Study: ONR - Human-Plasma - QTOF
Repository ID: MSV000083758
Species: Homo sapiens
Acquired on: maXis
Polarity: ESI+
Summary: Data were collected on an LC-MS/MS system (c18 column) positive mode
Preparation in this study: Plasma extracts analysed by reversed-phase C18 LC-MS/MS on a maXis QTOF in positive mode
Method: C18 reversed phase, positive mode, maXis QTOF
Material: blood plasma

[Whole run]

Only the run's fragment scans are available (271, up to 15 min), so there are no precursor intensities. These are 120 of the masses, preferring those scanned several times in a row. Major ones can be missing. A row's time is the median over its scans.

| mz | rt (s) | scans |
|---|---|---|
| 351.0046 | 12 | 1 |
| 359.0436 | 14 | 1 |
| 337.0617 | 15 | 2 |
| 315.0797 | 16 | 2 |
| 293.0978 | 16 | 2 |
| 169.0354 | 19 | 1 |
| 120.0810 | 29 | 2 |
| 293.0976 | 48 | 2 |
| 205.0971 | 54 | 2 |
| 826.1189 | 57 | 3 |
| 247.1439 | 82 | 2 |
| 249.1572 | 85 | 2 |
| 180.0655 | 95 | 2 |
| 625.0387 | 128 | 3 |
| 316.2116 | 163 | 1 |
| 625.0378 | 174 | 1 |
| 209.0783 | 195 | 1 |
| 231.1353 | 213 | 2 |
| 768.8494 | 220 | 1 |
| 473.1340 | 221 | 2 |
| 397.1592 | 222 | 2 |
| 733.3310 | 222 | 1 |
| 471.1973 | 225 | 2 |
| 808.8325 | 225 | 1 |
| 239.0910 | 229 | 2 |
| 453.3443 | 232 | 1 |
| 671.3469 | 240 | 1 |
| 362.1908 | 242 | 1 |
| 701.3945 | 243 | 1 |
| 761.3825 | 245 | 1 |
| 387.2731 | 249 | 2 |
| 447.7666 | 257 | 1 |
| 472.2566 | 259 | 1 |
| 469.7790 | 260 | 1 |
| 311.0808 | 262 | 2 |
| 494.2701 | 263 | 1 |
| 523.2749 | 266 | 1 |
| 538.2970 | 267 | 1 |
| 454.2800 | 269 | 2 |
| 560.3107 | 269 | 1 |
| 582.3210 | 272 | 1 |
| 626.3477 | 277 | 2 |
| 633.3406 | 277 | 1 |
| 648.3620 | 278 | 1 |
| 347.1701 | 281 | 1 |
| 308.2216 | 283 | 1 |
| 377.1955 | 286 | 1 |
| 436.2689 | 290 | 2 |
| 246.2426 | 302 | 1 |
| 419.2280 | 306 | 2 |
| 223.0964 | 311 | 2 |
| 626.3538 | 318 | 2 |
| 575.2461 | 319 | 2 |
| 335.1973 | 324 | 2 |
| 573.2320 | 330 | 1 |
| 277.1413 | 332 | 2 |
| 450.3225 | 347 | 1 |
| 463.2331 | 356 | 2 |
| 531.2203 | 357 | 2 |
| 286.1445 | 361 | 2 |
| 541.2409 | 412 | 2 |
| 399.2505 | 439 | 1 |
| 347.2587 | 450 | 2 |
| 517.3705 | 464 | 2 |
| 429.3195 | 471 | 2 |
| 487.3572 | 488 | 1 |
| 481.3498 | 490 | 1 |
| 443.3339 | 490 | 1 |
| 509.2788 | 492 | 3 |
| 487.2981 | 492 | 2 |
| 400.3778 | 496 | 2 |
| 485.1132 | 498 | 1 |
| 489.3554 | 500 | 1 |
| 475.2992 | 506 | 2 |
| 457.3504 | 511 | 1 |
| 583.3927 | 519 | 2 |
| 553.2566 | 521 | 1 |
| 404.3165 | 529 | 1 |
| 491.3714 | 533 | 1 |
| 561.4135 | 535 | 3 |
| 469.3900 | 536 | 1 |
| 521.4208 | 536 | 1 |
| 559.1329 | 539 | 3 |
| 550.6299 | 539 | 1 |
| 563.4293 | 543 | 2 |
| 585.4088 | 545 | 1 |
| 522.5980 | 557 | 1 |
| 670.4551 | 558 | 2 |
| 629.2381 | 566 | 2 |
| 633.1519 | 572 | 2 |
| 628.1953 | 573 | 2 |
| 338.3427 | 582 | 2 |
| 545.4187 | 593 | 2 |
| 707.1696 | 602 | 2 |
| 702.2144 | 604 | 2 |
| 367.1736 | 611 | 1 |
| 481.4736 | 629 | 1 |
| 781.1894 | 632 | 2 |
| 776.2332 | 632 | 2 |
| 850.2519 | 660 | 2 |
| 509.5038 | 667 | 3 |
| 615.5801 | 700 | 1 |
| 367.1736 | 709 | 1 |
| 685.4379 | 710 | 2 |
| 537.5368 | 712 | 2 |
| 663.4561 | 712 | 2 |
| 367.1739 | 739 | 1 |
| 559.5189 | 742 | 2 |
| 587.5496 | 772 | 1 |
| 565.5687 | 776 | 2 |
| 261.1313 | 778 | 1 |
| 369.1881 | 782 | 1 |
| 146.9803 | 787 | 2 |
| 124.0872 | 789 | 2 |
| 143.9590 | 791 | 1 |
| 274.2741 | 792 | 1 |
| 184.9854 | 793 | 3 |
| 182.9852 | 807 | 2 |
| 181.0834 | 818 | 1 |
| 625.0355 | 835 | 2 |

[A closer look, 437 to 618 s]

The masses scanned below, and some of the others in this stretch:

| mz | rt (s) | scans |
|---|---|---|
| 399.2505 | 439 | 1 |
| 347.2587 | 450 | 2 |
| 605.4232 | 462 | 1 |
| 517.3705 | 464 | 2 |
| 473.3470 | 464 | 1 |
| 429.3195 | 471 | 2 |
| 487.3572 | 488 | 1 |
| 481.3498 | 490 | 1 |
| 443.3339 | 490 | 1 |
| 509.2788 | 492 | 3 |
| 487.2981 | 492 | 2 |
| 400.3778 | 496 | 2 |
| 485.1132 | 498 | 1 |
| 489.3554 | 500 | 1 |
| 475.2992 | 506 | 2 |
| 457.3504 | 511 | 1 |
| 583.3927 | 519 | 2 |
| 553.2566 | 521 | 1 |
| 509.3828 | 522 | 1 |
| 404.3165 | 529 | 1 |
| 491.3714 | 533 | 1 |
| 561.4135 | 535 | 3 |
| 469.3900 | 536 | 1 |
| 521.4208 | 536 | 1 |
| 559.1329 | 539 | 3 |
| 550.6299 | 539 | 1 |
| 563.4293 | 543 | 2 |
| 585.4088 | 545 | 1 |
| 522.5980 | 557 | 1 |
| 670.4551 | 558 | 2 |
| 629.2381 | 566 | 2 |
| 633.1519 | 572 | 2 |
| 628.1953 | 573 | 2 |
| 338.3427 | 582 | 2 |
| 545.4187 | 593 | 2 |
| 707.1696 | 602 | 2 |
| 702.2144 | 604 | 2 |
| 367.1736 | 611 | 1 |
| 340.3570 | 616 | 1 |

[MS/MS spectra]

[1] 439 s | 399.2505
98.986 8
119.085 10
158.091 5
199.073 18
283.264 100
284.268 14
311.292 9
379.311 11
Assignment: Best ion formula, uncertain: C18H40O7P+. Some main peaks are unassigned, so the spectrum may be mixed.

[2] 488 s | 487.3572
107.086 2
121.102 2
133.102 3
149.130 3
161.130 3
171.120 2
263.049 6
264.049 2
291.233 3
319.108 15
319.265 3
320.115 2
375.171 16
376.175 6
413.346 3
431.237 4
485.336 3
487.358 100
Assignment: Small ions: 133.102 C10H13+, 107.086 C8H11+.

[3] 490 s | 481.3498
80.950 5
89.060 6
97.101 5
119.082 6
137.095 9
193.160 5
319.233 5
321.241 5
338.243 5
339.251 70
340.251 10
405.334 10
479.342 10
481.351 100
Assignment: Best ion formula, uncertain: C26H50NaO6+. (p = 0.68).
Peak formulas, by exact mass: 481.351 precursor; 405.334 C24H46NaO3+ (C2H4O3 lost); 339.251 C18H36NaO4+; 321.241 C18H34NaO3+; 193.160 C13H21O+; 97.101 C7H13+

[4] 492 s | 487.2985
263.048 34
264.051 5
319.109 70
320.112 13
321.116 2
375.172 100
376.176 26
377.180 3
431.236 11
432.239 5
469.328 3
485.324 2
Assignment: [M+H]+ of C29H43O4P; best candidate, uncertain: CC(C)(C)c1cc2c(c(C(C)(C)C)c1)OP(=O)(O)Oc1c(cc(C(C)(C)C)cc1C(C)(C)C)C2. (p = 0.52). Likely class: Organic phosphoric acids and derivatives.
Structure candidates for C29H43O4P [M+H]+, most likely first: CC(C)(C)c1cc2c(c(C(C)(C)C)c1)OP(=O)(O)Oc1c(cc(C(C)(C)C)cc1C(C)(C)C)C2 52%; CC(C)(C)c1ccc2c(C(C)(C)C)c1Cc1c(C(C)(C)C)ccc(c1C(C)(C)C)OP(=O)(O)O2 4%; COP1(=O)Oc2c(cc(C(C)(C)C)cc2C(C)(C)C)-c2cc(C(C)(C)C)cc(C(C)(C)C)c2O1 4%; CC(C)(C)c1cc2c(c(C(C)(C)C)c1)Cc1c(cc(C(C)(C)C)cc1C(C)(C)C)OP(=O)(O)O2 4%; other 36%
Peak formulas, by exact mass: 431.236 C25H36O4P+ (C4H8 lost); 375.172 C21H28O4P+; 319.109 C17H20O4P+; 263.048 C13H12O4P+

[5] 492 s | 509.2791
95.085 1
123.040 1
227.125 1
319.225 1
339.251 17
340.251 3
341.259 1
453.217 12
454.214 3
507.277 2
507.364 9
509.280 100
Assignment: Comes out with scan 4, and the two masses fit one molecule, C29H43O4P, as [M+H]+ there and [M+Na]+ here. So this ion is probably C29H43NaO4P+.

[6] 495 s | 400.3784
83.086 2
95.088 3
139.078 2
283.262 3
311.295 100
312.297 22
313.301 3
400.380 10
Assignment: Tentatively 2-hydroxyethyl-dimethyl-(2-octadecanoyloxyethyl)azanium, CCCCCCCCCCCCCCCCCC(=O)OCC[N+](C)(C)CCO or a related isomer (C24H50NO3, [M]+). (p = 0.59).
Peak formulas, by exact mass: 400.380 precursor; 311.295 C20H39O2+ (C4H11NO lost)

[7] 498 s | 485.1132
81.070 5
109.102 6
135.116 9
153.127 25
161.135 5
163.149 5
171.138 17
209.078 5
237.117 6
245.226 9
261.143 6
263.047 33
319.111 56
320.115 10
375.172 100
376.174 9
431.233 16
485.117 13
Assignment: Best ion formula, uncertain: C23H21F3N2NaO3S+. Another ion of the same compound would help confirm this.

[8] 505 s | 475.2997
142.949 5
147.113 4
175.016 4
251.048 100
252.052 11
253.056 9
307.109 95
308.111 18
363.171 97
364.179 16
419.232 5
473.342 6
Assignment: Ion C28H44O4P+, likely [M+H]+ of C28H43O4P; structure open. (p = 0.90). Likely class: Organic phosphoric acids and derivatives.
Peak formulas, by exact mass: 364.179 C20H29O4P+•; 363.171 C20H28O4P+; 307.109 C16H20O4P+; 251.048 C12H12O4P+

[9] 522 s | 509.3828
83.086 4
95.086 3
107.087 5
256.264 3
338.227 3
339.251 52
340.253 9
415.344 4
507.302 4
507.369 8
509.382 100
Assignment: Small ions: 95.086 C7H11+, 83.086 C6H11+.

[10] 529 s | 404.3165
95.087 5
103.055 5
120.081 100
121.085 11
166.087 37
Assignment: Likely Phe-C16:0, CCCCCCCCCCCCCCCC(=O)NC(Cc1ccccc1)C(=O)O or a close isomer (C25H41NO3, [M+H]+). (p = 0.83). Likely class: Carboxylic acids and derivatives.
Peak formulas, by exact mass: 166.087 C9H12NO2+; 120.081 C8H10N+; 103.055 C8H7+

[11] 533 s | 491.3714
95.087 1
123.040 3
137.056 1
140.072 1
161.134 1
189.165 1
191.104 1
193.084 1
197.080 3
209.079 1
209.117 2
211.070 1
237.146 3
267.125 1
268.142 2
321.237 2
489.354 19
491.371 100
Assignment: Best ion formula, uncertain: C30H51O5+. This scan alone may not settle the call.

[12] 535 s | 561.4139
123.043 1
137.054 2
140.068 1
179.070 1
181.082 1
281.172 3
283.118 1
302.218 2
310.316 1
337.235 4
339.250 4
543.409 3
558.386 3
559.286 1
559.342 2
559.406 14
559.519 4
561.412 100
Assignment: Best ion formula, uncertain: C34H57O6+. This scan alone may not settle the call.

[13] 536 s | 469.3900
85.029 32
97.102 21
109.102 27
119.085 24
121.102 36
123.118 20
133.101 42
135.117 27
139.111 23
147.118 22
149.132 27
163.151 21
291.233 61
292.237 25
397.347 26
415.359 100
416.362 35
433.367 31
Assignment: Best ion formula, uncertain: C28H53O5+. This scan alone may not settle the call. (p = 0.85).
Structure candidates for C28H52O5 [M+H]+, most likely first: CC(CCCC(C)(O)CCCC(C)C(=O)O)CCCC1(C)CCC2CC(O)C(C)C(C)C2O1 10%; other 90%
Peak formulas, by exact mass: 433.367 C28H49O3+ (2 H2O lost); 415.359 C28H47O2+ (3 H2O lost); 397.347 C28H45O+; 149.132 C11H17+; 147.118 C11H15+; 135.117 C10H15+; 133.101 C10H13+; 123.118 C9H15+; 121.102 C9H13+; 119.085 C9H11+; 109.102 C8H13+; 97.102 C7H13+; 85.029 C4H5O2+

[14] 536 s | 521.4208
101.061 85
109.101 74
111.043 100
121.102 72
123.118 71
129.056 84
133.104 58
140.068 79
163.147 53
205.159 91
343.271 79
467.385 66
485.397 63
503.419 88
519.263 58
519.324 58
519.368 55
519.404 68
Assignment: Best ion formula, uncertain: C32H57O5+.

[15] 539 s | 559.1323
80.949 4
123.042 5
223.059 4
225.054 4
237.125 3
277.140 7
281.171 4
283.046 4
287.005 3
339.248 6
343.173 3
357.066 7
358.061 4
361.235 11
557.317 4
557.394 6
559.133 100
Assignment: Likely siloxane background ion. This scan alone may not settle the call. (p = 0.93)

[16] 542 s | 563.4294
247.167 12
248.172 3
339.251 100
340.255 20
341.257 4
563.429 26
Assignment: Best ion formula, uncertain: C32H60NaO6+. (p = 0.59).
Peak formulas, by exact mass: 563.429 precursor; 339.251 C18H36NaO4+; 247.167 C14H24NaO2+

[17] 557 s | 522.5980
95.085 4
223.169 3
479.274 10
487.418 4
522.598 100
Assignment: Best ion formula, uncertain: C36H76N+.

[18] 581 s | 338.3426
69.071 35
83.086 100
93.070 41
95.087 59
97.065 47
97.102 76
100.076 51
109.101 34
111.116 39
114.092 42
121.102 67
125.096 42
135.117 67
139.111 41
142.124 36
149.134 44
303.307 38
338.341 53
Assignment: Ion C22H44NO+, likely [M+H]+ of C22H43NO; structure open. (p = 0.96). Likely class: Fatty Acyls.
Peak formulas, by exact mass: 338.341 precursor; 139.111 C9H15O+; 135.117 C10H15+; 125.096 C8H13O+; 121.102 C9H13+; 114.092 C6H12NO+; 111.116 C8H15+; 109.101 C8H13+; 100.076 C5H10NO+; 97.102 C7H13+; 97.065 C6H9O+; 95.087 C7H11+; 93.070 C7H9+; 83.086 C6H11+

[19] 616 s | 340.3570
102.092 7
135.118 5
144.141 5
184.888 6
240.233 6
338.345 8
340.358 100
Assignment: The ion is C22H46NO+. This scan alone may not settle the call.

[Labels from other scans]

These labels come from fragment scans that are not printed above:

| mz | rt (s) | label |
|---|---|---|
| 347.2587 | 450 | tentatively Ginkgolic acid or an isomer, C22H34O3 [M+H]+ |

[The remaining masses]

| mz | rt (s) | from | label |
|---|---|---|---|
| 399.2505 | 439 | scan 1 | tentatively C18H40O7P+ (the spectrum may be mixed) |
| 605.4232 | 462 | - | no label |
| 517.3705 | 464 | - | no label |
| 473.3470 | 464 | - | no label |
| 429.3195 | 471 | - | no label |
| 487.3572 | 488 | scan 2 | no label |
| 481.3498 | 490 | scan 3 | tentatively C26H50NaO6+ |
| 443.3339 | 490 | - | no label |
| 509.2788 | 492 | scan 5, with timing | probably [M+Na]+ of the molecule that gives 487.2981 (C29H43O4P), usually a lab contaminant |
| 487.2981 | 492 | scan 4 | tentatively CC(C)(C)c1cc2c(c(C(C)(C)C)c1)OP(=O)(O)Oc1c(cc(C(C)(C)C)cc1C(C)(C)C)C2, C29H43O4P [M+H]+, usually a lab contaminant |
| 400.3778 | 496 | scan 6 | tentatively 2-hydroxyethyl-dimethyl-(2-octadecanoyloxyethyl)azanium or an isomer, C24H50NO3 [M]+, usually a lab contaminant |
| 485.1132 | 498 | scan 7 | tentatively C23H21F3N2NaO3S+ |
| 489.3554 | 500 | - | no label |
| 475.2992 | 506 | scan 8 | probably C28H43O4P [M+H]+ |
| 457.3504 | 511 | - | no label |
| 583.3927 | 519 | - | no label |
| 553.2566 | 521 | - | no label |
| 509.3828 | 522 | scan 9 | no label |
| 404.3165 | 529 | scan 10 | likely Phe-C16:0 or an isomer, C25H41NO3 [M+H]+ |
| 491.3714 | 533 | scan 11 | tentatively C30H51O5+ |
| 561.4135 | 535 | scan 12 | tentatively C34H57O6+ |
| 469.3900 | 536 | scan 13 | tentatively C28H53O5+ |
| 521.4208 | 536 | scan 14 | tentatively C32H57O5+ |
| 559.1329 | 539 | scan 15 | probably a siloxane background ion |
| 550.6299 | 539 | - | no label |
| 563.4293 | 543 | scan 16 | tentatively C32H60NaO6+ |
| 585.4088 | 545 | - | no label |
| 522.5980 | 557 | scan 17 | tentatively C36H76N+ |
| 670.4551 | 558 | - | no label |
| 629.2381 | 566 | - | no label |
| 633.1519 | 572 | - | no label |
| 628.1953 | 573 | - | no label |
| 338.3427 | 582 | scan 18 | probably C22H43NO [M+H]+ |
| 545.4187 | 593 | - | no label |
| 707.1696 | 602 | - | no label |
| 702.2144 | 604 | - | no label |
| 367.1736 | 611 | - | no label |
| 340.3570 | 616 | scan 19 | probably C22H46NO+ |

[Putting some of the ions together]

- At 492 s, 2 masses probably come from one molecule, tentatively CC(C)(C)c1cc2c(c(C(C)(C)C)c1)OP(=O)(O)Oc1c(cc(C(C)(C)C)cc1C(C)(C)C)C2 (C29H43O4P), usually a lab contaminant: 487.2981 [M+H]+ and 509.2788 [M+Na]+.